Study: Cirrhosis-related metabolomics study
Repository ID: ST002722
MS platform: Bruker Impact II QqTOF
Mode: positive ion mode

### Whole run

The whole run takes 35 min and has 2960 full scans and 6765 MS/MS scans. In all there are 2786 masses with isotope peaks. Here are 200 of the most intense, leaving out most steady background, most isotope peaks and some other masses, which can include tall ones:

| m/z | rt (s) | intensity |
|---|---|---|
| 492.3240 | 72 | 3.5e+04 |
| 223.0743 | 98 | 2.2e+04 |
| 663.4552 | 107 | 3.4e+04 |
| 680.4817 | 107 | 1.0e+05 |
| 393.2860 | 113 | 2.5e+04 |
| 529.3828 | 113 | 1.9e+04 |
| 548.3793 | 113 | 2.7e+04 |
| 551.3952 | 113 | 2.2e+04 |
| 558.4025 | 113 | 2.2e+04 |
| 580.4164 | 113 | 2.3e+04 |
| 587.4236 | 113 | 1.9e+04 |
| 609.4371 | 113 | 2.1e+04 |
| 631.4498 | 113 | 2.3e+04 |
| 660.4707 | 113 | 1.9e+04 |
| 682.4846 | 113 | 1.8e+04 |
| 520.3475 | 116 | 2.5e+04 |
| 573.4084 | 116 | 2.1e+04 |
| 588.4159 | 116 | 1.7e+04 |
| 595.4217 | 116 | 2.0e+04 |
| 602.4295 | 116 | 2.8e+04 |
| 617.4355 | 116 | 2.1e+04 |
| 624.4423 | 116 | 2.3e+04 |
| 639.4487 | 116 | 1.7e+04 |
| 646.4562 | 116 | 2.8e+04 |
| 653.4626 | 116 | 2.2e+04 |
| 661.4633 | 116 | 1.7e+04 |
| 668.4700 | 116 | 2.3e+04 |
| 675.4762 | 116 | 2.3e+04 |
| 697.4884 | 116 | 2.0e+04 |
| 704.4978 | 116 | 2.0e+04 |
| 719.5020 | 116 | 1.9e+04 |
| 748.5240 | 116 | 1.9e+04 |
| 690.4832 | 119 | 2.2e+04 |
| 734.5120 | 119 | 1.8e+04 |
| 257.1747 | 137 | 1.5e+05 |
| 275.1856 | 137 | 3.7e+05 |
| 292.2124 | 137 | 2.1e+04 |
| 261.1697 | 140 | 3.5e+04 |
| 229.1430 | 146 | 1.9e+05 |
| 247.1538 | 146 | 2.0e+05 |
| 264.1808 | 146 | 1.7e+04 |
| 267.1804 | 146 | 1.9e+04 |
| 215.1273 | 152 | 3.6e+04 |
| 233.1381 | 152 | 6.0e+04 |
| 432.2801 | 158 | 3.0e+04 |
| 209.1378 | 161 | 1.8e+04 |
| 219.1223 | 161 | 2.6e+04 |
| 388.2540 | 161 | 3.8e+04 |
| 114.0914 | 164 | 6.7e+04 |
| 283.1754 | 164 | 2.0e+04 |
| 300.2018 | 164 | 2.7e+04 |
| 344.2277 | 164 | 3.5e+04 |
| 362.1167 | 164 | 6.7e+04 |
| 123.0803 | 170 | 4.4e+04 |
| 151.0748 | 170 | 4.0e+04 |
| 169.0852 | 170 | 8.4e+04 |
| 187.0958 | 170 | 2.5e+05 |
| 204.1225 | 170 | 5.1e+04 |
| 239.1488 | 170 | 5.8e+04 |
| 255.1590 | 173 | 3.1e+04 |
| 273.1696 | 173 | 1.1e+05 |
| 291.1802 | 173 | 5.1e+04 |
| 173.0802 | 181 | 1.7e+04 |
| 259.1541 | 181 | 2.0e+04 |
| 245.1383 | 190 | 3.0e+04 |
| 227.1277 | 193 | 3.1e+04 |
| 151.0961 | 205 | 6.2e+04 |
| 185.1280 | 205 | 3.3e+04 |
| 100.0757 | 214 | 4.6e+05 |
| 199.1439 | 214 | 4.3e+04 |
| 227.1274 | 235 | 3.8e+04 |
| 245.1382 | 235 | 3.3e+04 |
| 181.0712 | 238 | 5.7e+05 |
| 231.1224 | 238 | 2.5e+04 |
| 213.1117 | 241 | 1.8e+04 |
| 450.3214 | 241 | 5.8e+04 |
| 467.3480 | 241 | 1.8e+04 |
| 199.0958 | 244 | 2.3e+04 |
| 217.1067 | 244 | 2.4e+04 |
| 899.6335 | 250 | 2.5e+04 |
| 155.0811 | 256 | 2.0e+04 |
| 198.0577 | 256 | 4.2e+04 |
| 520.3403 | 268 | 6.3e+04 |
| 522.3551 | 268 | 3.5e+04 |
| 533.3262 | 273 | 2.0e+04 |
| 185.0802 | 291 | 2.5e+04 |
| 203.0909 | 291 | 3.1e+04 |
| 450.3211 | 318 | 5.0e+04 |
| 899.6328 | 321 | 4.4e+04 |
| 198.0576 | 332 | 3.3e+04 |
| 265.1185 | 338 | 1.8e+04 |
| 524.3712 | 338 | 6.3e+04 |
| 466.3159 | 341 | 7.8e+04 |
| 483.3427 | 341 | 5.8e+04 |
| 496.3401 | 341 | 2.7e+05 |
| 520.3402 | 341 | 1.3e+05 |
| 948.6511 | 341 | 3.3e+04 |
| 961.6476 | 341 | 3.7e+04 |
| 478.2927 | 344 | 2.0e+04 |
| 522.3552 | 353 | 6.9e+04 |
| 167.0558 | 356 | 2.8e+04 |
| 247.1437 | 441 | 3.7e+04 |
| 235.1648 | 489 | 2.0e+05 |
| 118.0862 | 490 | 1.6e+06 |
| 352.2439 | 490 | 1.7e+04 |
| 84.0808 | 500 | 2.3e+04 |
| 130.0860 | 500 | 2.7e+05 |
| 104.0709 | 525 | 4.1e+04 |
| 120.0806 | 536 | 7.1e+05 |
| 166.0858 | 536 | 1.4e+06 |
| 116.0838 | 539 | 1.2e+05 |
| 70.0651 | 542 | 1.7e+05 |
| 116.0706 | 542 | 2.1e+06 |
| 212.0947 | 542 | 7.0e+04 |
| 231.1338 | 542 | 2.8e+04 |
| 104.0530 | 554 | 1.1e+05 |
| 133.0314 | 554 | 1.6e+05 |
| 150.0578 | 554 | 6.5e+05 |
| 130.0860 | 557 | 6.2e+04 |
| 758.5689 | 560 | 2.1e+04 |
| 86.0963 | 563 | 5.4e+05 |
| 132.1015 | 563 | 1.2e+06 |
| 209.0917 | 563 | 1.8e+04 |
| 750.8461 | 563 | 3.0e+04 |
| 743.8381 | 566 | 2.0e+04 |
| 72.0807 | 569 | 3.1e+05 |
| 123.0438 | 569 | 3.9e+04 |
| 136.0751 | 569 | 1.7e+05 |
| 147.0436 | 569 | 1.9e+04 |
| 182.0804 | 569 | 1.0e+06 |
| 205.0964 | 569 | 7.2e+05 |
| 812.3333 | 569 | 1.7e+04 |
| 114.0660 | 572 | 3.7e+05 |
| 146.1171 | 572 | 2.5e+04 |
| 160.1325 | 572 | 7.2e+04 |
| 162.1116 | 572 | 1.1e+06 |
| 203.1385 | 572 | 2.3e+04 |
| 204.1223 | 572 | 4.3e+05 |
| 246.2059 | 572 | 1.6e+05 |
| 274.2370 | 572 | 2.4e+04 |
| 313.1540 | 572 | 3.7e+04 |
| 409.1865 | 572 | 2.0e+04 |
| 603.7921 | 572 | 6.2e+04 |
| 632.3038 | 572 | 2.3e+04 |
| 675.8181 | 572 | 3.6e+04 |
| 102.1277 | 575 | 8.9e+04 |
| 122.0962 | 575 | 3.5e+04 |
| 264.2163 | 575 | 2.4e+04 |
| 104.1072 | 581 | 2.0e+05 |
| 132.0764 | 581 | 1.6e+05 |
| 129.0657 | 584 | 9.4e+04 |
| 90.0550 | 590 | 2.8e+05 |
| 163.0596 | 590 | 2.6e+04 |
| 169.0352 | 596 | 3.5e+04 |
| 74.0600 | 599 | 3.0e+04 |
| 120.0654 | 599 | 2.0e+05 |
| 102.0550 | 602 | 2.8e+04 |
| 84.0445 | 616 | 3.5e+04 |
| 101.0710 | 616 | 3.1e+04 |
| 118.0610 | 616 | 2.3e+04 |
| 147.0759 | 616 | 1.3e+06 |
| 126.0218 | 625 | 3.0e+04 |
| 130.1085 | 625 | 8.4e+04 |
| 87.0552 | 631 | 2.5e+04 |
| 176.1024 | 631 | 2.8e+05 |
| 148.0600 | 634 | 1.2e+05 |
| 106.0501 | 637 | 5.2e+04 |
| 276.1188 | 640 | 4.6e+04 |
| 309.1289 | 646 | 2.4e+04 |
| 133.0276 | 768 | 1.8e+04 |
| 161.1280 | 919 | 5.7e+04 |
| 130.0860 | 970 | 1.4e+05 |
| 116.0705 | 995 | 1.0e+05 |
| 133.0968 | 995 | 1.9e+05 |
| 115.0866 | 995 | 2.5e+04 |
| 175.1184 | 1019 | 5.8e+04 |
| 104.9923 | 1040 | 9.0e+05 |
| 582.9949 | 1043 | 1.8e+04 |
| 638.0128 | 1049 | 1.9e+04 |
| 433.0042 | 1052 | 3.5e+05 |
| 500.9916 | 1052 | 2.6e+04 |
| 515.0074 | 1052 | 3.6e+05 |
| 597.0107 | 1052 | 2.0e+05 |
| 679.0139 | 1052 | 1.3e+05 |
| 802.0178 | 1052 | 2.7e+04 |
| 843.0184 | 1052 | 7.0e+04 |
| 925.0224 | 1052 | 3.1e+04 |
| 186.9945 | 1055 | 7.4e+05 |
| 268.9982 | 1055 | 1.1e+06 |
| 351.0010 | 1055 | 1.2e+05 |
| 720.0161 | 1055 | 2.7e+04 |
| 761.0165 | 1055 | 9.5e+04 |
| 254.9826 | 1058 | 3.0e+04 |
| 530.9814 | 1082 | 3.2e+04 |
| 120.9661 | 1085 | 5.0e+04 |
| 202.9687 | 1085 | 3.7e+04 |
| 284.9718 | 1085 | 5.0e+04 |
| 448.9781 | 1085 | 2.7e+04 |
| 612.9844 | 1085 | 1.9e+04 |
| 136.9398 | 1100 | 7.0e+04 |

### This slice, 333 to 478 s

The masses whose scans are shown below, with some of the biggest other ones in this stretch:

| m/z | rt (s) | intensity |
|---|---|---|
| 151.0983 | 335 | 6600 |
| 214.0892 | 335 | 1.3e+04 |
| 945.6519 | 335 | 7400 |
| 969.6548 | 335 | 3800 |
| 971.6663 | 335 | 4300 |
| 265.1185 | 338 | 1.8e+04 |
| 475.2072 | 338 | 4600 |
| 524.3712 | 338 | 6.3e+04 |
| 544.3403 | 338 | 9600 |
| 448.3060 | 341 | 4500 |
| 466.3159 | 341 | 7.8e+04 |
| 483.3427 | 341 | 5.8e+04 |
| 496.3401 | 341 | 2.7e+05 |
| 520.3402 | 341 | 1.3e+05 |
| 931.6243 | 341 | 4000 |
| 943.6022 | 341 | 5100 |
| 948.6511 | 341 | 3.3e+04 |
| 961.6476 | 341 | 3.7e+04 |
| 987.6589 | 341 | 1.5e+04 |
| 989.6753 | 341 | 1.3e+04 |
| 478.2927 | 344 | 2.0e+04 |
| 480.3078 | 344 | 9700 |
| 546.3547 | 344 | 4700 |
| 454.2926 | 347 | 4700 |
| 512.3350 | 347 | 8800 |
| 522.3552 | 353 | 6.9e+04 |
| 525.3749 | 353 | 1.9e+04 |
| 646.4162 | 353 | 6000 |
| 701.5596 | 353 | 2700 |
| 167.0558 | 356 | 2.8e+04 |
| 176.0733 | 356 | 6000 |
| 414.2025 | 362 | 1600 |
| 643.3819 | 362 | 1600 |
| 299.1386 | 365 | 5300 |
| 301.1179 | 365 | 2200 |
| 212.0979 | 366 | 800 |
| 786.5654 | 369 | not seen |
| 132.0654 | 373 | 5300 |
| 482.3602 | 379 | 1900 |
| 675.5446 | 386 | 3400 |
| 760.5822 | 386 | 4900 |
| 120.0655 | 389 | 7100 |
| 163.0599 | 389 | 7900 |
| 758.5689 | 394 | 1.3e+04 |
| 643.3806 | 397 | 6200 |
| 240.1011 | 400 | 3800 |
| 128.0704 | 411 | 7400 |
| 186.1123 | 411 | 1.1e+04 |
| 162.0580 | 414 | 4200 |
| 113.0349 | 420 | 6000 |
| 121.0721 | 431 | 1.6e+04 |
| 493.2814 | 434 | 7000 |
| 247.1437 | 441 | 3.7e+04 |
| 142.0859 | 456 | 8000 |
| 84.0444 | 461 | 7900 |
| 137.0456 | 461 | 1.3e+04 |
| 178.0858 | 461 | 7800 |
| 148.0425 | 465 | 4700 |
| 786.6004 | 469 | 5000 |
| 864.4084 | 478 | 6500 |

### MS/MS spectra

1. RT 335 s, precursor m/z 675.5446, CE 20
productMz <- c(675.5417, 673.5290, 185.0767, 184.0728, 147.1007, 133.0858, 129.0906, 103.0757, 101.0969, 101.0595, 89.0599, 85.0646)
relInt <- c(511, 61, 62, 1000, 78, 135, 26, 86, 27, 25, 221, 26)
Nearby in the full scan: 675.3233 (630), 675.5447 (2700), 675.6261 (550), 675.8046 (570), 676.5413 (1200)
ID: Probably SM 32:1;O2, C37H75N2O6P, as [M+H]+. Estimated probability 0.79. The spectrum may be mixed.
Fragment ions:
103.0757 C5H11O2+
147.1007 C7H15O3+
184.0728 C5H15NO4P+
675.5417 precursor

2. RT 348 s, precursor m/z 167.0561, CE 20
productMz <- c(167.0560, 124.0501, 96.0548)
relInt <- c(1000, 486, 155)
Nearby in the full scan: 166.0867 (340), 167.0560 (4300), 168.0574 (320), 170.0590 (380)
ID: Ion C6H7N4O2+, likely [M+H]+ of C6H6N4O2; structure open. Estimated probability 0.93. Class: Imidazopyrimidines. A better scan would help confirm this.
Fragment ions:
96.0548 C4H6N3+ (loss of C2HNO2)
124.0501 C5H6N3O+ (loss of HNCO)
167.0560 precursor
Possible structures for C6H6N4O2 [M+H]+ (probability):
3-Methylxanthine, Cn1c(=O)[nH]c(=O)c2[nH]cnc21 (43%)
7-methylxanthine, Cn1cnc2nc(O)nc(O)c21 (6%)
not listed (51%)

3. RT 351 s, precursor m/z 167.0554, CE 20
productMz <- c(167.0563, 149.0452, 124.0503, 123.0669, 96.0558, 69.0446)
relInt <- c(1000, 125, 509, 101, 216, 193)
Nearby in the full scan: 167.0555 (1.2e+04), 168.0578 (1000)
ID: Ion formula C6H7N4O2+; adduct and structure open. Estimated probability 1.00. Class: Imidazopyrimidines.
Fragment ions:
69.0446 C3H5N2+ (loss of C3H2N2O2)
96.0558 C4H6N3+ (loss of C2HNO2)
123.0669 C5H7N4+ (loss of CO2)
124.0503 C5H6N3O+ (loss of HNCO)
149.0452 C6H5N4O+ (loss of H2O)
167.0563 precursor

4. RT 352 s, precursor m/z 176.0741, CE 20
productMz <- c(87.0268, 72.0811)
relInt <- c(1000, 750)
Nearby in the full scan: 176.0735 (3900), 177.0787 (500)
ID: Ion C7H14NO2S+, likely [M+H]+ of C7H13NO2S; structure open. Estimated probability 0.99. Class: Carboxylic acids and derivatives.
Fragment ions:
72.0811 C4H10N+ (loss of C3H4O2S)
87.0268 C4H7S+ (loss of C3H7NO2)
Possible structures for C7H13NO2S [M+H]+ (probability):
2,5,5-trimethylthiazolidine-4-carboxylic acid, CC1NC(C(=O)O)C(C)(C)S1 (11%)
2-propyl-1,3-thiazolidine-4-carboxylic acid, CCCC1NC(C(=O)O)CS1 (6%)
5,6-dimethylthiomorpholine-3-carboxylic acid, CC1NC(C(=O)O)CSC1C (4%)
not listed (79%)

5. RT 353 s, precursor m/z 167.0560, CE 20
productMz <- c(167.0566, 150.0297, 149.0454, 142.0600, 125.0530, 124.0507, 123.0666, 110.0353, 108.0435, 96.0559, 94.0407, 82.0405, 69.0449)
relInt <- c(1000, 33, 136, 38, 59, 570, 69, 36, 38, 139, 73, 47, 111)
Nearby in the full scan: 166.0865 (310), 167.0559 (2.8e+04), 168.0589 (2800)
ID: Ion formula C6H7N4O2+; adduct and structure open. Estimated probability 1.00.
Fragment ions:
69.0449 C3H5N2+ (loss of C3H2N2O2)
82.0405 C3H4N3+ (loss of C3H3NO2)
94.0407 C4H4N3+ (loss of C2H3NO2)
96.0559 C4H6N3+ (loss of C2HNO2)
110.0353 C4H4N3O+ (loss of C2H3NO)
123.0666 C5H7N4+ (loss of CO2)
124.0507 C5H6N3O+ (loss of HNCO)
149.0454 C6H5N4O+ (loss of H2O)
150.0297 C6H4N3O2+ (loss of NH3)
167.0566 precursor

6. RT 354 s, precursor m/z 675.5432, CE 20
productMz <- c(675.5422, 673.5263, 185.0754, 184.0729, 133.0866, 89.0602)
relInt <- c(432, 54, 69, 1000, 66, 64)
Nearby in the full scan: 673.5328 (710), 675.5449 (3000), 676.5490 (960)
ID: SM 32:1;O2, C37H75N2O6P, [M+H]+; sphingomyelin by its class-specific fragments.
Fragment ions:
184.0729 C5H15NO4P+
675.5422 precursor

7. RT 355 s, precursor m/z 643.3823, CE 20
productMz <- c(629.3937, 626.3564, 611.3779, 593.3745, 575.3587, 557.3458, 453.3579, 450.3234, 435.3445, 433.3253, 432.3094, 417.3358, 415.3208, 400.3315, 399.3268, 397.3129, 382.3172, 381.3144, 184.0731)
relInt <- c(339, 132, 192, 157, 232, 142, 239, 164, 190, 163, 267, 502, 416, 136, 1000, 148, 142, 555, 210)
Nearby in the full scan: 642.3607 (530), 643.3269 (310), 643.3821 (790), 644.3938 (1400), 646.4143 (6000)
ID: Ion C32H55N2O11+, likely [M+NH4]+ of C32H51NO11; structure open. A better scan would help confirm this. Estimated probability 0.78.
Fragment ions:
397.3129 C27H41O2+
399.3268 C27H43O2+
432.3094 C26H42NO4+
450.3234 C26H44NO5+ (loss of C6H11NO6)
557.3458 C28H49N2O9+ (loss of C4H6O2)
575.3587 C28H51N2O10+ (loss of C4H4O)
626.3564 C32H52NO11+ (loss of NH3)
Possible structures for C32H51NO11 [M+NH4]+ (probability):
Glycochenodeoxycholic acid 3-glucuronide, CC(CCC(=O)NCC(=O)O)C1CCC2C3C(O)CC4CC(OC5OC(C(=O)O)C(O)C(O)C5O)CCC4(C)C3CCC12C (13%)
CC(CCC(=O)NCC(=O)O)C1CCC2C3CCC4CC(OC5OC(C(=O)O)C(O)C(O)C5O)CCC4(C)C3CC(O)C12C (in silico) (5%)
not listed (82%)

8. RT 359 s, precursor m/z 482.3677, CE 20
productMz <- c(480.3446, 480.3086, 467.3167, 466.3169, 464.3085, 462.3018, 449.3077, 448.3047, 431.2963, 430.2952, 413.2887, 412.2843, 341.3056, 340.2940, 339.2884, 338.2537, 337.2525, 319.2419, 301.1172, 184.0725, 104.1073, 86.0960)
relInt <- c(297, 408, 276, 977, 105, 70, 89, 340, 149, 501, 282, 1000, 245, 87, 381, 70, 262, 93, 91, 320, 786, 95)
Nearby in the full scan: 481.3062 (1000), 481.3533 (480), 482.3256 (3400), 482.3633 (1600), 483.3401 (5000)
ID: Fragments with one fitting formula: 104.1073 C5H14NO+, 86.0960 C5H12N+. Often a marker: 104.1073 (choline); isomers are possible. The spectrum may be mixed.

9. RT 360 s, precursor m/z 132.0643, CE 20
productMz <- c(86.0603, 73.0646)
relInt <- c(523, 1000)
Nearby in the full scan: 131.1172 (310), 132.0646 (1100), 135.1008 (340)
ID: Ion C5H10NO3+, likely [M+H]+ of C5H9NO3; structure open. Estimated probability 0.96. Class: Carboxylic acids and derivatives.
Fragment ions:
73.0646 C4H9O+ (loss of CHNO2)
86.0603 C4H8NO+ (loss of CH2O2)
Possible structures for C5H9NO3 [M+H]+ (probability):
N-acetylalanine, CC(=O)NC(C)C(=O)O (18%)
4-hydroxybut-2-enyl carbamate, NC(=O)OCC=CCO (6%)
4-hydroxyproline, O=C(O)C1CC(O)CN1 (6%)
not listed (70%)

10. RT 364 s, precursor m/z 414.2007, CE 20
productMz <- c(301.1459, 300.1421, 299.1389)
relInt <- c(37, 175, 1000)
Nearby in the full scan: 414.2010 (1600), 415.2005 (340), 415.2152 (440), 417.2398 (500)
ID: Ion formula probably C22H28N3O5+. Estimated probability 0.72.
Fragment ions:
299.1389 C17H19N2O3+ (loss of C5H9NO2)

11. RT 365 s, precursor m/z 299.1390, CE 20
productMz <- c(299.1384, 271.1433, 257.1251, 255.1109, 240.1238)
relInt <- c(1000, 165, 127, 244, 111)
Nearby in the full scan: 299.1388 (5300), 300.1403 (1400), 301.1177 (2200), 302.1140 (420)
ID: Ion C17H19N2O3+, likely [M+H]+ of C17H18N2O3; structure open. A better scan would help confirm this. Estimated probability 0.80.
Fragment ions:
255.1109 C15H15N2O2+ (loss of C2H4O)
271.1433 C16H19N2O2+ (loss of CO)
299.1384 precursor
Possible structures for C17H18N2O3 [M+H]+ (probability):
COc1c2c(cc3c(C)cc(=O)n(C)c13)c(C)cc(=O)n2C (19%)
CCc1cc(=O)n(C)c2c3c4c(cc12)C(C)=CC(O)N4CO3 (3%)
not listed (78%)

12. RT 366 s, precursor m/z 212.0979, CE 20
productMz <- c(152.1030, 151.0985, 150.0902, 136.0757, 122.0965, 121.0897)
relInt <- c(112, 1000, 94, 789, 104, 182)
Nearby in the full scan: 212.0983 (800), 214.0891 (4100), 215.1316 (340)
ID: Unknown.

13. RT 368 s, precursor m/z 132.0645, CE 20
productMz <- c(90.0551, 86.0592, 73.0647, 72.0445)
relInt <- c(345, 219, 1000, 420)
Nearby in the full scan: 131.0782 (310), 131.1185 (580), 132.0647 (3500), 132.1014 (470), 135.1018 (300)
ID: Ion C5H10NO3+, likely [M+H]+ of C5H9NO3; structure open. Estimated probability 0.96. Class: Carboxylic acids and derivatives.
Fragment ions:
72.0445 C3H6NO+ (loss of C2H4O2)
73.0647 C4H9O+ (loss of CHNO2)
86.0592 C4H8NO+ (loss of CH2O2)
90.0551 C3H8NO2+ (loss of C2H2O)
Possible structures for C5H9NO3 [M+H]+ (probability):
N-Acetyl-beta-alanine, CC(=O)NCCC(=O)O (8%)
N-acetylalanine, CC(=O)NC(C)C(=O)O (4%)
not listed (88%)

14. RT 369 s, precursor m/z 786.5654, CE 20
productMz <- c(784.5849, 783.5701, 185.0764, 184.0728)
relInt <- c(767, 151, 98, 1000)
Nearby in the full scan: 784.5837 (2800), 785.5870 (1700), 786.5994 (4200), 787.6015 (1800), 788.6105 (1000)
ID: Ion C43H81NO9P+, likely [M+H]+ of C43H80NO9P; structure open. Estimated probability 0.82.
Fragment ions:
184.0728 C5H15NO4P+

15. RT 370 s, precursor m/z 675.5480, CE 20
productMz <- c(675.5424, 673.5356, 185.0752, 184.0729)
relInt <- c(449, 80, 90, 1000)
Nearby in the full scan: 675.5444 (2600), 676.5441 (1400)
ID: Ion C37H76N2O6P+, likely [M+H]+ of C37H75N2O6P; structure open. A better scan would help confirm this. Estimated probability 0.83.
Fragment ions:
184.0729 C5H15NO4P+

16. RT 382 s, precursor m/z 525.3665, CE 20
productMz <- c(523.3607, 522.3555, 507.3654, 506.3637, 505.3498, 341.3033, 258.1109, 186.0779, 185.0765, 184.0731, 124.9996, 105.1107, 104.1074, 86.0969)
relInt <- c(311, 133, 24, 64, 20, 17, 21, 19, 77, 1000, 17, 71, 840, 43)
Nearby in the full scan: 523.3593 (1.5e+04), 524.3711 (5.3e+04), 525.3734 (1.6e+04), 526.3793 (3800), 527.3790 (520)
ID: Ion formula probably C25H54N2O7P+. Estimated probability 0.79. Class: Glycerophospholipids. A better scan would help confirm this.
Fragment ions:
86.0969 C5H12N+
104.1074 C5H14NO+
184.0731 C5H15NO4P+

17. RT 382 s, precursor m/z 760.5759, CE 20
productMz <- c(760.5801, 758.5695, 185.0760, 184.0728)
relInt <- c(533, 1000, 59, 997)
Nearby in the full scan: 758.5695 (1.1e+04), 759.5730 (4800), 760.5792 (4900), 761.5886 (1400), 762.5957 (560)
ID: Probably PC 34:2, C42H80NO8P, as [M+H]+. The selected precursor is its M+2 isotope peak. Estimated probability 0.84.

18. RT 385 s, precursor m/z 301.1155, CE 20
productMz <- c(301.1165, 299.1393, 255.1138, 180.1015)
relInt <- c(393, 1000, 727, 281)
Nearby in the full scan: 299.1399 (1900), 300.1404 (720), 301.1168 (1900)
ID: Ion formula probably C11H17N4O6+. Another ion of the same compound would help confirm this.

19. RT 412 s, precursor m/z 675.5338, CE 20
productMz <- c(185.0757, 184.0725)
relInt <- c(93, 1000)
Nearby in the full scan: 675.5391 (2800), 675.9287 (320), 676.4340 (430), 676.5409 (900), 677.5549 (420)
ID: Lipid SM 32:1;O2 (C37H75N2O6P, [M+H]+); chains and positions are not fixed. Estimated probability 0.96.
Fragment ions:
184.0725 C5H15NO4P+

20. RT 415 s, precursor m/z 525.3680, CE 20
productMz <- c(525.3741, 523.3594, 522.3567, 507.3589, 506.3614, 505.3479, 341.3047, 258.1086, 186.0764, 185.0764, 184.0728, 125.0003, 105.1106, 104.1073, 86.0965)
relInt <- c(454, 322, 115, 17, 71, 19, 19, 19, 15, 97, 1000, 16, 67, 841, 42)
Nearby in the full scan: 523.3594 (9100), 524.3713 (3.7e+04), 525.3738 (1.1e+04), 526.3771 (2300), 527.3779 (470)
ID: Ion formula C26H55NO7P+; adduct and structure open. Estimated probability 0.93. Class: Glycerophospholipids. The selected precursor is its M+1 isotope peak.

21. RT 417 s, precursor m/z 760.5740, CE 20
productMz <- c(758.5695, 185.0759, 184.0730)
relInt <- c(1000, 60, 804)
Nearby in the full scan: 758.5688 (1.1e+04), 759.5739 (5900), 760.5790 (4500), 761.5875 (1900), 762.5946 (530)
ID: Ion formula probably C42H83NO8P+. A better scan would help confirm this.

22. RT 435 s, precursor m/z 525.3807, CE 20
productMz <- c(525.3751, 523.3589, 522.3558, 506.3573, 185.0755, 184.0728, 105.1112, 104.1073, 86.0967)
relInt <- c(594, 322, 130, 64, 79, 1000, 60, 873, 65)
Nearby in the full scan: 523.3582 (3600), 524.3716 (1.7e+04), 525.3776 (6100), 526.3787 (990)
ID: Fragments with one fitting formula: 104.1073 C5H14NO+, 86.0967 C5H12N+. Often a marker: 104.1073 (choline); isomers are possible.

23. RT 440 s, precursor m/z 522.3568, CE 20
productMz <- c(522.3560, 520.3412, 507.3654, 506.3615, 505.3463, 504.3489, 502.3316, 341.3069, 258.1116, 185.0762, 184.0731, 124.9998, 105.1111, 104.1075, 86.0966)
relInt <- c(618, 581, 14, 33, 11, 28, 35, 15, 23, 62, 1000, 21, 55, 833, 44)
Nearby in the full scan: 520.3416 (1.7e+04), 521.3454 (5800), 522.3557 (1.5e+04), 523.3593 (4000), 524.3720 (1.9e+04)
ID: [M+H]+ of LPC 18:1, C26H52NO7P (rule-based lipid annotation).
Fragment ions:
86.0966 C5H12N+
104.1075 C5H14NO+
184.0731 C5H15NO4P+
522.3560 precursor

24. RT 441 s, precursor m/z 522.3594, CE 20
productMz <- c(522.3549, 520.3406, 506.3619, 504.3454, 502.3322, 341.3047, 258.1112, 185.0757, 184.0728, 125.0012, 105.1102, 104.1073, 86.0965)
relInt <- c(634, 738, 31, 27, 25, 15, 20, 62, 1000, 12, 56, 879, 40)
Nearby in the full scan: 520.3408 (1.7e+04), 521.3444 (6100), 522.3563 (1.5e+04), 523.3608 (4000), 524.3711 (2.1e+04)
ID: Tentative: LPC 18:1 (C26H52NO7P, [M+H]+). Belongs to lysophosphatidylcholine.
Fragment ions:
86.0965 C5H12N+
104.1073 C5H14NO+
125.0012 C2H6O4P+
184.0728 C5H15NO4P+
504.3454 C26H51NO6P+ (loss of H2O)
522.3549 precursor

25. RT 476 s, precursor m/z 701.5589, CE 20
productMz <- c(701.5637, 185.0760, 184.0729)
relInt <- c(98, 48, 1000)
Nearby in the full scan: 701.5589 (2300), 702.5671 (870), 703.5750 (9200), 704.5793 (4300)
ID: Ion C39H78N2O6P+, likely [M+H]+ of C39H77N2O6P; structure open. Estimated probability 0.98. Class: Sphingolipids.
Fragment ions:
184.0729 C5H15NO4P+
701.5637 precursor

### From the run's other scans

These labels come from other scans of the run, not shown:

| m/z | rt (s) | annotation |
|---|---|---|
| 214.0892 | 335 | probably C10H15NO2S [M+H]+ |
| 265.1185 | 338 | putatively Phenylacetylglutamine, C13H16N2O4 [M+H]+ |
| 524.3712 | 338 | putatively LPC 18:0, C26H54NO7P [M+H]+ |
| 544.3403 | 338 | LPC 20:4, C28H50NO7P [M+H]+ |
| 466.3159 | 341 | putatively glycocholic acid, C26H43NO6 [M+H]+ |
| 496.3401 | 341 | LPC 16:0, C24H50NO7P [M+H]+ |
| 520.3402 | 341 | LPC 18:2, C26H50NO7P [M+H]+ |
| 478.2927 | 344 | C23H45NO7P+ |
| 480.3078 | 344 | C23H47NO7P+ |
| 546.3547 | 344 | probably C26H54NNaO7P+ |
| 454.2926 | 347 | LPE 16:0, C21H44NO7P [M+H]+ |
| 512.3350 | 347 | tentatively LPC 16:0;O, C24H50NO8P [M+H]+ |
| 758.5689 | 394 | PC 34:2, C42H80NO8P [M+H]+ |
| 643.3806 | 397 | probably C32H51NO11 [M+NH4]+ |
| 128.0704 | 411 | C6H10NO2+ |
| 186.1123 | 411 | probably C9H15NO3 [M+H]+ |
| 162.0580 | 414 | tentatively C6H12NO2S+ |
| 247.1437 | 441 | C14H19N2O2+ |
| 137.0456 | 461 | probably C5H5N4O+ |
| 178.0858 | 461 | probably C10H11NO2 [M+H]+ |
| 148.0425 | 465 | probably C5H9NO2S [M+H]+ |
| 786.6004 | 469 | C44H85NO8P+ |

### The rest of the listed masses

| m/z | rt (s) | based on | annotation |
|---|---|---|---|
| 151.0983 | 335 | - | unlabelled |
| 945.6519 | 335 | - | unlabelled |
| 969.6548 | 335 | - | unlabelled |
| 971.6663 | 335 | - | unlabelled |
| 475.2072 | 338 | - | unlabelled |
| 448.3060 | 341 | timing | probably [M+H-H2O]+ of the molecule that gives 466.3159 (putatively glycocholic acid) |
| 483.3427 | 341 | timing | probably [M+NH4]+ of the molecule that gives 466.3159 (putatively glycocholic acid) |
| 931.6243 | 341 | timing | probably [2M+H]+ of the molecule that gives 466.3159 (putatively glycocholic acid) |
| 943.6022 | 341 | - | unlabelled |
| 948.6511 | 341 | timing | probably [2M+NH4]+ of the molecule that gives 466.3159 (putatively glycocholic acid) |
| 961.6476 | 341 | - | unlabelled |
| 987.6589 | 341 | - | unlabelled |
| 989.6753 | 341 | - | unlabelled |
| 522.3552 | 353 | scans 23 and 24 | LPC 18:1, C26H52NO7P [M+H]+ |
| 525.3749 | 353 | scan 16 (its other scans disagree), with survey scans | probably an isotope peak of 524.3712, and not the ion that its scan alone suggests |
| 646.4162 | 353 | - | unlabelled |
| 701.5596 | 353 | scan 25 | probably C39H77N2O6P [M+H]+ |
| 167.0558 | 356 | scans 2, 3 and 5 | probably C6H6N4O2 [M+H]+ |
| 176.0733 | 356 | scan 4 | probably C7H13NO2S [M+H]+ |
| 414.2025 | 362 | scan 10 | tentatively C22H28N3O5+ |
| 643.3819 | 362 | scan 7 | probably C32H51NO11 [M+NH4]+ |
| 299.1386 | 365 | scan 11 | probably C17H18N2O3 [M+H]+ |
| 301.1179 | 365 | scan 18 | tentatively C11H17N4O6+ |
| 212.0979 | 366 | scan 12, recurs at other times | unlabelled (perhaps background, or a peak's tail) |
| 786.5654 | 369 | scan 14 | probably C43H80NO9P [M+H]+ (not in the survey scan, so doubtful) |
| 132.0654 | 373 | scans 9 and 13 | probably C5H9NO3 [M+H]+ |
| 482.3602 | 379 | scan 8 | unlabelled |
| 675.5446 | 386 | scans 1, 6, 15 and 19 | likely SM 32:1;O2, C37H75N2O6P [M+H]+ (the spectrum may be mixed) |
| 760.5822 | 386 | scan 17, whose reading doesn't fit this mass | unlabelled |
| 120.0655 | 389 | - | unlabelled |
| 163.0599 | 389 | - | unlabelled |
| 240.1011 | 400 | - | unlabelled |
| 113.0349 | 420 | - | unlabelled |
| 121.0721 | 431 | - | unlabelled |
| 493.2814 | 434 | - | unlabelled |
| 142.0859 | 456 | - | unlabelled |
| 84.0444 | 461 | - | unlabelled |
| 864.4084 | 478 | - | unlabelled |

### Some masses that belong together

- At 341 s, 5 masses probably come from one molecule, putatively glycocholic acid (C26H43NO6): 466.3159 [M+H]+, 483.3427 [M+NH4]+, 448.3060 [M+H-H2O]+, 931.6243 [2M+H]+ and 948.6511 [2M+NH4]+.